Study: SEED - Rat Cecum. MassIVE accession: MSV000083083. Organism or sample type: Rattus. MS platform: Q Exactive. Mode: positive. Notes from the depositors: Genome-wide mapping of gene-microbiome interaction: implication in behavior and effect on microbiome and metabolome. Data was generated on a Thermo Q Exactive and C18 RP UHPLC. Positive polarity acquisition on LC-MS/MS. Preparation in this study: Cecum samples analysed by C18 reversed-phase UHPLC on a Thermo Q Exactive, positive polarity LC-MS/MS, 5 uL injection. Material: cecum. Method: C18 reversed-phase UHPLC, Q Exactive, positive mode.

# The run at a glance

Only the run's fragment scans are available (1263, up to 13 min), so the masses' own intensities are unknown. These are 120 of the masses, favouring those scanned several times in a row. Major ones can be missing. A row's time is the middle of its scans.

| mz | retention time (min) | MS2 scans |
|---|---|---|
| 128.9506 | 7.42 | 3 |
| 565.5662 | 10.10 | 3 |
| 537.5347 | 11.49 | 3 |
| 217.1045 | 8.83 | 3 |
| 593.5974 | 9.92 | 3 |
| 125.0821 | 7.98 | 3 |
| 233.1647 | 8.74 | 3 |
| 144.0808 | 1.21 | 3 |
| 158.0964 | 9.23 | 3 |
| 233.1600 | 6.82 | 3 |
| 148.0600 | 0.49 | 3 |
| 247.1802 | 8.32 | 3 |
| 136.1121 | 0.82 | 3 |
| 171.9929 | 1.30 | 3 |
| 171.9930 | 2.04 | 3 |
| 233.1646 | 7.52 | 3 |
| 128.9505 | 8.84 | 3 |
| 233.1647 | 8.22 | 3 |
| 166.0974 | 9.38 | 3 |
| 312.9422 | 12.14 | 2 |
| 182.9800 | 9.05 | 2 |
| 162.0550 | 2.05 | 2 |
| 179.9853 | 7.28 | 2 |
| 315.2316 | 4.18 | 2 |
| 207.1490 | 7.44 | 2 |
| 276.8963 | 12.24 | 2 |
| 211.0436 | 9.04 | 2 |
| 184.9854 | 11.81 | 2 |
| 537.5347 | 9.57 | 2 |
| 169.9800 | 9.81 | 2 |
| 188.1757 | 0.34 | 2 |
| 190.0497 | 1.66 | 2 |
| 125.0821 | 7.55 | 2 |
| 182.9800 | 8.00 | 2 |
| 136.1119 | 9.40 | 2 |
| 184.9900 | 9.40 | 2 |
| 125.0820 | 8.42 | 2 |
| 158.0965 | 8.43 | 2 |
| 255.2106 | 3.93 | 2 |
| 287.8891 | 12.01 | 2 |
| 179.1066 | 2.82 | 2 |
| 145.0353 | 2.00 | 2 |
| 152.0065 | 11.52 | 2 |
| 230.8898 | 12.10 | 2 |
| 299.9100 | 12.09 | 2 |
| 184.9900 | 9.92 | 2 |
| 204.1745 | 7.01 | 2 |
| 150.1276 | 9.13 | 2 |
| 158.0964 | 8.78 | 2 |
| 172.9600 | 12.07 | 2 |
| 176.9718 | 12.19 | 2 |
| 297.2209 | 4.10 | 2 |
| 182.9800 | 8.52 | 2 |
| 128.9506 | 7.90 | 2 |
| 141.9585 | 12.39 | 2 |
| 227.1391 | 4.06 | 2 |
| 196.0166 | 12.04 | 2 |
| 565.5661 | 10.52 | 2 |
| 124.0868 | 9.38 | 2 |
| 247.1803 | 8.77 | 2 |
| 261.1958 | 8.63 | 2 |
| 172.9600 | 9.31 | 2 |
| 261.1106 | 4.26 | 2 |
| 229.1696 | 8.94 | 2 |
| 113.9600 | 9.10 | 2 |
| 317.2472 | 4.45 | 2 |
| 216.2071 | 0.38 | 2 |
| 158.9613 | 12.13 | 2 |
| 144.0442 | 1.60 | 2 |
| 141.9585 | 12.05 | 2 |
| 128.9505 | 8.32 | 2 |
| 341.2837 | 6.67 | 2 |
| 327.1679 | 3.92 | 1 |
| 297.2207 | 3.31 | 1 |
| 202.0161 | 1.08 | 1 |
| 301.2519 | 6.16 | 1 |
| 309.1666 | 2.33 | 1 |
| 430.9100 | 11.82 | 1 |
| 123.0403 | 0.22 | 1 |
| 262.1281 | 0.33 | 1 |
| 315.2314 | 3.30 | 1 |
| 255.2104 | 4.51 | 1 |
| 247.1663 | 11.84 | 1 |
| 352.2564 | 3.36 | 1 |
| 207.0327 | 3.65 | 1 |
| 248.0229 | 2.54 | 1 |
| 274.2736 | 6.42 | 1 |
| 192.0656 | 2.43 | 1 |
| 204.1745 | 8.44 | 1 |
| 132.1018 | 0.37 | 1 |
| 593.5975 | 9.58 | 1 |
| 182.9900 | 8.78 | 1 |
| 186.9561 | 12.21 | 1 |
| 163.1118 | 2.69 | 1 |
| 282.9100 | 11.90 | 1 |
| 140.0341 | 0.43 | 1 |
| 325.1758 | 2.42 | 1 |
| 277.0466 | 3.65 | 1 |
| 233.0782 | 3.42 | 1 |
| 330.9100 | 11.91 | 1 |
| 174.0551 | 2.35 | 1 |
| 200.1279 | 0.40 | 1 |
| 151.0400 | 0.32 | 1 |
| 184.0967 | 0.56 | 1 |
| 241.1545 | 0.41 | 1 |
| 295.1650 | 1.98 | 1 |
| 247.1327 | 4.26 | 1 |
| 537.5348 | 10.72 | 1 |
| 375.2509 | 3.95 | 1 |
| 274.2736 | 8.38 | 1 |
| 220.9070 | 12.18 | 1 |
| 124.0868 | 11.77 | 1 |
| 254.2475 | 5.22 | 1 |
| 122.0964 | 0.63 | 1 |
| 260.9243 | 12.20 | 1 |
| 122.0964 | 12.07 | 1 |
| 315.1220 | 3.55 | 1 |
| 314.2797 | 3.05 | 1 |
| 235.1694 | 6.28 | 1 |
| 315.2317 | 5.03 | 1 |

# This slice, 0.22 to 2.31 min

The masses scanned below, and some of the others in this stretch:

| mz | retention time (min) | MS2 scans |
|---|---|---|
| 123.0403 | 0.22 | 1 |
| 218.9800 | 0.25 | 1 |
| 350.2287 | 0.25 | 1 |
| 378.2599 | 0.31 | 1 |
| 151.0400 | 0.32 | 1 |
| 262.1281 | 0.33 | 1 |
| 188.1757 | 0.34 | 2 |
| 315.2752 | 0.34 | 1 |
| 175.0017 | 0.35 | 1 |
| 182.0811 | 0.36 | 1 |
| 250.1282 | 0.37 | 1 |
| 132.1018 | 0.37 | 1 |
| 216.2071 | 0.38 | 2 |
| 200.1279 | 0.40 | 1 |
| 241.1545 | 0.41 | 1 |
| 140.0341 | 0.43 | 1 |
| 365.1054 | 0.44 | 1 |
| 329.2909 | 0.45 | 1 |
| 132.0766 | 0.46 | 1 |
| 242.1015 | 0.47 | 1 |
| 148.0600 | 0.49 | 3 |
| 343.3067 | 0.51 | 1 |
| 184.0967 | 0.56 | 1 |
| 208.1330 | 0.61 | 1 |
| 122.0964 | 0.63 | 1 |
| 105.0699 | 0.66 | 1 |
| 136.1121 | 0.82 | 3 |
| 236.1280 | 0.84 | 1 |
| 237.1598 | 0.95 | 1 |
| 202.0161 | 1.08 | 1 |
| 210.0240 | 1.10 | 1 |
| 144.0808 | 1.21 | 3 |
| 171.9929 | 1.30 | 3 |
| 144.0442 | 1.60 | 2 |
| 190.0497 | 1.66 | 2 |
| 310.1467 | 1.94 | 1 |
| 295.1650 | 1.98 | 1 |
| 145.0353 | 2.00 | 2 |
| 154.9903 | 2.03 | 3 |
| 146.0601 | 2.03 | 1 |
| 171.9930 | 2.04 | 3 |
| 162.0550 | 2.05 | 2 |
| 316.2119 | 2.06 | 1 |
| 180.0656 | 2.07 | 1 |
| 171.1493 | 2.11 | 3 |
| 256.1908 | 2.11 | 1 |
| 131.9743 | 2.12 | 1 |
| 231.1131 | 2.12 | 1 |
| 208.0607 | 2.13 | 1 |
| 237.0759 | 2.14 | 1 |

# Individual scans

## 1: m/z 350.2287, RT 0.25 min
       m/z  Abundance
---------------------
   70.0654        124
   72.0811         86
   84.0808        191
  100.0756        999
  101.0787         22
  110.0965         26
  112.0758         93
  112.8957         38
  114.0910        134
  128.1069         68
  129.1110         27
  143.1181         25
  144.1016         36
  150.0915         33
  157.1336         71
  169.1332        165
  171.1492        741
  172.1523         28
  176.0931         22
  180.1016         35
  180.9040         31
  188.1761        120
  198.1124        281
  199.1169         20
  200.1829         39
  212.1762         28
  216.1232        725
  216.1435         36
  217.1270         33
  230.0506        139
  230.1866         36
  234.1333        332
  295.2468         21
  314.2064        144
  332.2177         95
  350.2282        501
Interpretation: C15H32N3O6+; most likely C15H31N3O6 as [M+H]+. No structure assigned.
Peak assignments: 70.0654 = C4H8N+; 72.0811 = C4H10N+; 84.0808 = C5H10N+; 100.0756 = C5H10NO+; 112.0758 = C6H10NO+; 114.0910 = C6H12NO+; 128.1069 = C7H14NO+; 157.1336 = C8H17N2O+ (loss of C7H15NO5); 169.1332 = C9H17N2O+ (loss of C6H15NO5); 171.1492 = C9H19N2O+ (loss of C6H13NO5); 188.1761 = C9H22N3O+ (loss of C6H10O5); 216.1232 = C10H18NO4+ (loss of C5H14N2O2); 234.1333 = C10H20NO5+ (loss of C5H12N2O); 314.2064 = C15H28N3O4+ (loss of 2 H2O); 332.2177 = C15H30N3O5+ (loss of H2O); 350.2282 = precursor

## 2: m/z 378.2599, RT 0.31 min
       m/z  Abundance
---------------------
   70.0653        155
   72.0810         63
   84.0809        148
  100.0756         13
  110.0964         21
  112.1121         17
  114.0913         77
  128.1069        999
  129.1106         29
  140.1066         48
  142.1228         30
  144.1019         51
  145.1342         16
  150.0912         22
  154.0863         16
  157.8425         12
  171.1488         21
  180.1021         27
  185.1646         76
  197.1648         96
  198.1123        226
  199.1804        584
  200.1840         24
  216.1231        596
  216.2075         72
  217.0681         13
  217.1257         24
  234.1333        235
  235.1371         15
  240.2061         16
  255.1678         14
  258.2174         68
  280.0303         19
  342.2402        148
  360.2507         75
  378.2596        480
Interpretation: C17H36N3O6+; most likely C17H35N3O6 as [M+H]+. No structure assigned.
Peak assignments: 70.0653 = C4H8N+; 72.0810 = C4H10N+; 84.0809 = C5H10N+; 114.0913 = C6H12NO+; 128.1069 = C7H14NO+; 140.1066 = C8H14NO+; 144.1019 = C7H14NO2+; 185.1646 = C10H21N2O+ (loss of C7H15NO5); 197.1648 = C11H21N2O+ (loss of C6H15NO5); 198.1123 = C10H16NO3+; 199.1804 = C11H23N2O+ (loss of C6H13NO5); 216.1231 = C10H18NO4+ (loss of C7H18N2O2); 216.2075 = C11H26N3O+ (loss of C6H10O5); 234.1333 = C10H20NO5+ (loss of C7H16N2O); 258.2174 = C13H28N3O2+ (loss of C4H8O4); 378.2596 = precursor

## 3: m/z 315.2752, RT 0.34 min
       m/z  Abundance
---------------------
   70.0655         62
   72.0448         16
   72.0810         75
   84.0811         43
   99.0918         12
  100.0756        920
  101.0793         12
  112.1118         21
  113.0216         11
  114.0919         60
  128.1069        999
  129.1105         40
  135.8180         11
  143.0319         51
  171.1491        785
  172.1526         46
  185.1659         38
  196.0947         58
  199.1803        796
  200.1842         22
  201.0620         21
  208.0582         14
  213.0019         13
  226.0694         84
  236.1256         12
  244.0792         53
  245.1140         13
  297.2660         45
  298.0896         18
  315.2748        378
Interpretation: C16H35N4O2+; most likely C16H34N4O2 as [M+H]+. No structure assigned. Likely class: Carboximidic acids and derivatives.
Candidates for C16H34N4O2 [M+H]+, with the chance of each: CCCC(=O)NCCCNCCCCNCCCNC(C)=O (in silico): 0.17; none of these: 0.83
Peak assignments: 70.0655 = C4H8N+; 72.0810 = C4H10N+; 84.0811 = C5H10N+; 100.0756 = C5H10NO+; 114.0919 = C6H12NO+; 128.1069 = C7H14NO+ (loss of C9H21N3O); 171.1491 = C9H19N2O+ (loss of C7H16N2O); 199.1803 = C11H23N2O+ (loss of C5H12N2O); 315.2748 = precursor

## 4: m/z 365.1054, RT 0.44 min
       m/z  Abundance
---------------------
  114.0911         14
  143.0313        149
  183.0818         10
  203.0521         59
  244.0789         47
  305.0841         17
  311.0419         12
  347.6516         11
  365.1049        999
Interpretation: C12H22NaO11+; most likely C12H22O11 as [M+Na]+. No structure assigned.
Candidates for C12H22O11 [M+Na]+, with the chance of each: Kojibiose, O=CC(OC1OC(CO)C(O)C(O)C1O)C(O)C(O)C(O)CO: 0.34; O=CC(OC1OC(C(O)CO)C(O)C1O)C(O)C(O)C(O)CO: 0.10; beta-Galf-(1->4)-Galp, OCC(O)C1OC(OC2C(CO)OC(O)C(O)C2O)C(O)C1O: 0.08; none of these: 0.48
Peak assignments: 143.0313 = C4H8NaO4+; 203.0521 = C6H12NaO6+ (loss of C6H10O5); 305.0841 = C10H18NaO9+ (loss of C2H4O2); 365.1049 = precursor

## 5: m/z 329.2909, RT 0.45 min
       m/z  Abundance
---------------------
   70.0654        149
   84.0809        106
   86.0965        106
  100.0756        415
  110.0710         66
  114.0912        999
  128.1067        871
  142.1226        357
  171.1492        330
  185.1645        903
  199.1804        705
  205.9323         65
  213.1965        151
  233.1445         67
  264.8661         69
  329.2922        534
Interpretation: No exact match. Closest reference: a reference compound, CCCC(=O)NCCCCNCCCN ([M+H]+ 216.2070), shifted by +113.0841 (+C6H11NO). (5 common, 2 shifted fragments) Ion C17H37N4O2+, neutral C17H36N4O2. The scaffold is a hypothesis.
Peak assignments: 70.0654 = C4H8N+; 84.0809 = C5H10N+; 100.0756 = C5H10NO+; 128.1067 = C7H14NO+; 142.1226 = C8H16NO+ (loss of C9H21N3O); 171.1492 = C9H19N2O+ (loss of C8H18N2O); 185.1645 = C10H21N2O+ (loss of C7H16N2O); 199.1804 = C11H23N2O+ (loss of C6H14N2O); 329.2922 = precursor

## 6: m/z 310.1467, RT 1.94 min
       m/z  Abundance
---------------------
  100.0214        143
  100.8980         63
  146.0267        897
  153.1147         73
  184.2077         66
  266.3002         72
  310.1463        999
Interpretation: Best ion formula, uncertain: C16H24NO3S+. A better scan would help confirm this.
Candidates for C16H23NO3S [M+H]+, with the chance of each: CCC(C)(C)c1ccc(OCC2NC(C(=O)O)CS2)cc1: 0.24; Cc1ccc(C(C)(C)C)c(OCC2NC(C(=O)O)CS2)c1: 0.07; none of these: 0.69
Peak assignments: 100.0214 = C4H6NS+; 146.0267 = C5H8NO2S+ (loss of C11H16O); 310.1463 = precursor

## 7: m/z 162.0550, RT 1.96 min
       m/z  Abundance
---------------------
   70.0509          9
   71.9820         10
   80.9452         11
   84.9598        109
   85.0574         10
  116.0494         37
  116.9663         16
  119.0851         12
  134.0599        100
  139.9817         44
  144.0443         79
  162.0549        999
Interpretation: Best ion formula, uncertain: C9H8NO2+.
Candidates for C9H7NO2 [M+H]+, with the chance of each: quinoline-2,6-diol, Oc1ccc2nc(O)ccc2c1: 0.06; Quinoline-4,8-diol, Oc1ccnc2c(O)cccc12: 0.04; 2,8-Quinolinediol, O=c1ccc2cccc(O)c2[nH]1: 0.04; 2,4-Quinolinediol, Oc1cc(O)c2ccccc2n1: 0.04; none of these: 0.82
Peak assignments: 116.0494 = C8H6N+ (loss of CH2O2); 134.0599 = C8H8NO+ (loss of CO); 144.0443 = C9H6NO+ (loss of H2O); 162.0549 = precursor

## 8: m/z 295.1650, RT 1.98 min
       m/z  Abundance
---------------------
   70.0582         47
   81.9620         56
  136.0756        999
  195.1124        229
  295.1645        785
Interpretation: C15H23N2O4+; most likely C15H22N2O4 as [M+H]+. No structure assigned. Likely class: Carboxylic acids and derivatives.
Candidates for C15H22N2O4 [M+H]+, with the chance of each: H-Tyr-Ile-OH, CCC(C)C(NC(=O)C(N)Cc1ccc(O)cc1)C(=O)O: 0.25; H-Tyr-Leu-OH, CC(C)CC(NC(=O)C(N)Cc1ccc(O)cc1)C(=O)O: 0.04; none of these: 0.71
Peak assignments: 136.0756 = C8H10NO+ (loss of C7H13NO3); 195.1124 = C10H15N2O2+ (loss of C5H8O2); 295.1645 = precursor

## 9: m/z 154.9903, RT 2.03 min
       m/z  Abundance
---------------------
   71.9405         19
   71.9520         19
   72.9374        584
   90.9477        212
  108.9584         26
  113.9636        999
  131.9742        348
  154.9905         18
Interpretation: Likely inorganic or metal-containing ion.

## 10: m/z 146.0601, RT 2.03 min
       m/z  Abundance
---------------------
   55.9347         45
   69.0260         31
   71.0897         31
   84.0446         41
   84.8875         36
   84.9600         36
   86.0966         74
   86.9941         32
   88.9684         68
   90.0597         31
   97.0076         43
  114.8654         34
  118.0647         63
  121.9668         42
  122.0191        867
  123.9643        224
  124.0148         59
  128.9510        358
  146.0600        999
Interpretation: Composition C9H8NO+; not identified further. Possibly formed in the source. Some main peaks are unassigned, so the spectrum may be mixed.

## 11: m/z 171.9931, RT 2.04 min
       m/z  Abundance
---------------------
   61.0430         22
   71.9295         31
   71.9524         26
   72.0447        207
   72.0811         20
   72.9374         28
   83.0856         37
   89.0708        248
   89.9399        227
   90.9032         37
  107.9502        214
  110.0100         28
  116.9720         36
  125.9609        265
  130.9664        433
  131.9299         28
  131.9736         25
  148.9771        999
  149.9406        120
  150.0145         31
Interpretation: Likely inorganic or metal-containing ion.

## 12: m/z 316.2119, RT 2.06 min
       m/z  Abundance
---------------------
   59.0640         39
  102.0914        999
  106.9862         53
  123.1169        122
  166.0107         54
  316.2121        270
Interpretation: Best ion formula, uncertain: C16H30NO5+.
Peak assignments: 102.0914 = C5H12NO+; 123.1169 = C9H15+ (loss of C7H15NO5); 316.2121 = precursor

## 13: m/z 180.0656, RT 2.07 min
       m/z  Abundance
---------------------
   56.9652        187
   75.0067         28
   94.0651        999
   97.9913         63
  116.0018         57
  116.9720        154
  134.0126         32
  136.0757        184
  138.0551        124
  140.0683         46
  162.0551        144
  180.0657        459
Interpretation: Likely 4-Acetamidobenzoic acid, CC(=O)Nc1ccc(C(=O)O)cc1 (C9H9NO3, [M+H]+). Likely class: Benzene and substituted derivatives.
Candidates for C9H9NO3 [M+H]+, with the chance of each: 4-Acetamidobenzoic acid, CC(=O)Nc1ccc(C(=O)O)cc1: 0.81; none of these: 0.19
Peak assignments: 94.0651 = C6H8N+ (loss of C3H2O3); 136.0757 = C8H10NO+ (loss of CO2); 138.0551 = C7H8NO2+ (loss of C2H2O); 162.0551 = C9H8NO2+ (loss of H2O); 180.0657 = precursor

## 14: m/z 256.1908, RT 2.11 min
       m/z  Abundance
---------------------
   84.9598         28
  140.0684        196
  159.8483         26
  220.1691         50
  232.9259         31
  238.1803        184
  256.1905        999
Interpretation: Best ion formula, uncertain: C14H26NO3+.

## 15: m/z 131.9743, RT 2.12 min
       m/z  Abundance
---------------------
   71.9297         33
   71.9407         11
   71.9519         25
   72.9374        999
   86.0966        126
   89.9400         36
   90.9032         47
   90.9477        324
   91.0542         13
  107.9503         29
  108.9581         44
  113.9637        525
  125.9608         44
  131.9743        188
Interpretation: Likely inorganic or metal-containing ion.

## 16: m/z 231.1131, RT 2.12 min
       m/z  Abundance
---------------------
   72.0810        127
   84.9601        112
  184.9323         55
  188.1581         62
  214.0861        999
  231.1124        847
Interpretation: Best ion formula, uncertain: C13H15N2O2+. A better scan would help confirm this.
Peak assignments: 72.0810 = C4H10N+ (loss of C9H5NO2); 214.0861 = C13H12NO2+ (loss of NH3); 231.1124 = precursor

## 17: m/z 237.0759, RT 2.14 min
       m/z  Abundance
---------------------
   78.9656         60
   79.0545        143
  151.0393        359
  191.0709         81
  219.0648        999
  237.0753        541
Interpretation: Best ion formula, uncertain: C12H13O5+.
Peak assignments: 79.0545 = C6H7+ (loss of C6H6O5); 151.0393 = C8H7O3+ (loss of C4H6O2); 191.0709 = C11H11O3+ (loss of CH2O2); 219.0648 = C12H11O4+ (loss of H2O); 237.0753 = precursor

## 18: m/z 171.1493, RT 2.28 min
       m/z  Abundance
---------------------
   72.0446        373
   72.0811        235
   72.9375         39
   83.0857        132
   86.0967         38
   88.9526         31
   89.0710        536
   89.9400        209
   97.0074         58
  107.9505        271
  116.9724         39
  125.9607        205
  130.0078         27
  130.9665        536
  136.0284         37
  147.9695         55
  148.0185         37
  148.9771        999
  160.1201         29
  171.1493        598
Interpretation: Best ion formula, uncertain: C9H19N2O+. Some main peaks are unassigned, so the spectrum may be mixed.

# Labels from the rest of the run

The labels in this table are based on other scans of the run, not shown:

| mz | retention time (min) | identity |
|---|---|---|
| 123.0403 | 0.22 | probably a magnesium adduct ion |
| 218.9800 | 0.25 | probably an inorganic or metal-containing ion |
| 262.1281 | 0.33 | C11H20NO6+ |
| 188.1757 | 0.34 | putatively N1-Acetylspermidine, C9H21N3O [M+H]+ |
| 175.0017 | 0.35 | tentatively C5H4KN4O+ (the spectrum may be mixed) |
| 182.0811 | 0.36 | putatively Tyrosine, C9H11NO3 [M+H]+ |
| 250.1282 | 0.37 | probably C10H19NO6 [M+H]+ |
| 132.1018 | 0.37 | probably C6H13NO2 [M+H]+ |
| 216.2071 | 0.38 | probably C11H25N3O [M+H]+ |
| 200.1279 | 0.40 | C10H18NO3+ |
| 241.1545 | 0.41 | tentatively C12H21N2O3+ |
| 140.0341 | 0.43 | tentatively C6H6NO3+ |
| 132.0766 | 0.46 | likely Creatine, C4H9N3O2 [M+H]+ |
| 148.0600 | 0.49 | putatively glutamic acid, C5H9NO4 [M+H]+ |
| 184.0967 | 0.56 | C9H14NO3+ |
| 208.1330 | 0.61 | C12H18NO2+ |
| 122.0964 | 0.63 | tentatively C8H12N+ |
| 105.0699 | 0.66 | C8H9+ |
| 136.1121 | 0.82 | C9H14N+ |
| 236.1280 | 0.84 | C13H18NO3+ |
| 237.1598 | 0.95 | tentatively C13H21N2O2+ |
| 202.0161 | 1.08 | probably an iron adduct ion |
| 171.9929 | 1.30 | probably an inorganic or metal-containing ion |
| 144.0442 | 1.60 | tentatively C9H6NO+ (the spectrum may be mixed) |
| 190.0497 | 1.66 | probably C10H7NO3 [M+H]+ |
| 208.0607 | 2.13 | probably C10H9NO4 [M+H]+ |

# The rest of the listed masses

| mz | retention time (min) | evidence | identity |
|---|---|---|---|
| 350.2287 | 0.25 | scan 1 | probably C15H31N3O6 [M+H]+ |
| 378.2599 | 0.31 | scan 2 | probably C17H35N3O6 [M+H]+ |
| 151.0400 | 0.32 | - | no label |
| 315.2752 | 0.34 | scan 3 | probably C16H34N4O2 [M+H]+ |
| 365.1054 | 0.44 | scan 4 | probably C12H22O11 [M+Na]+ |
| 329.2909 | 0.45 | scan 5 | probably C17H36N4O2 [M+H]+ |
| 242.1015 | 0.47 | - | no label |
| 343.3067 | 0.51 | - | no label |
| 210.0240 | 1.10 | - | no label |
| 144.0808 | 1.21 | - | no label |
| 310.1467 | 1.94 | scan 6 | tentatively C16H24NO3S+ |
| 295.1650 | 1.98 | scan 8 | probably C15H22N2O4 [M+H]+ |
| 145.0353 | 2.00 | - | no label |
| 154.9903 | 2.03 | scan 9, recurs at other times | probably an inorganic or metal-containing ion (perhaps background, or a peak's tail) |
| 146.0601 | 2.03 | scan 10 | probably C9H8NO+ (the spectrum may be mixed) |
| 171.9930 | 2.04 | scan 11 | probably an inorganic or metal-containing ion |
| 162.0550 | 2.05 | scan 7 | tentatively C9H8NO2+ |
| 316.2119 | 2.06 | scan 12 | tentatively C16H30NO5+ |
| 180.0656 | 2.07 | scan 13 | likely 4-Acetamidobenzoic acid, C9H9NO3 [M+H]+ |
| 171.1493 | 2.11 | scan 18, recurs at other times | tentatively C9H19N2O+ (the spectrum may be mixed) (perhaps background, or a peak's tail) |
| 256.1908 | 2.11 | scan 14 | tentatively C14H26NO3+ |
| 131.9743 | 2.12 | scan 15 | probably an inorganic or metal-containing ion |
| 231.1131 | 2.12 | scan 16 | tentatively C13H15N2O2+ |
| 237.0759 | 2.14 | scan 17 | tentatively C12H13O5+ |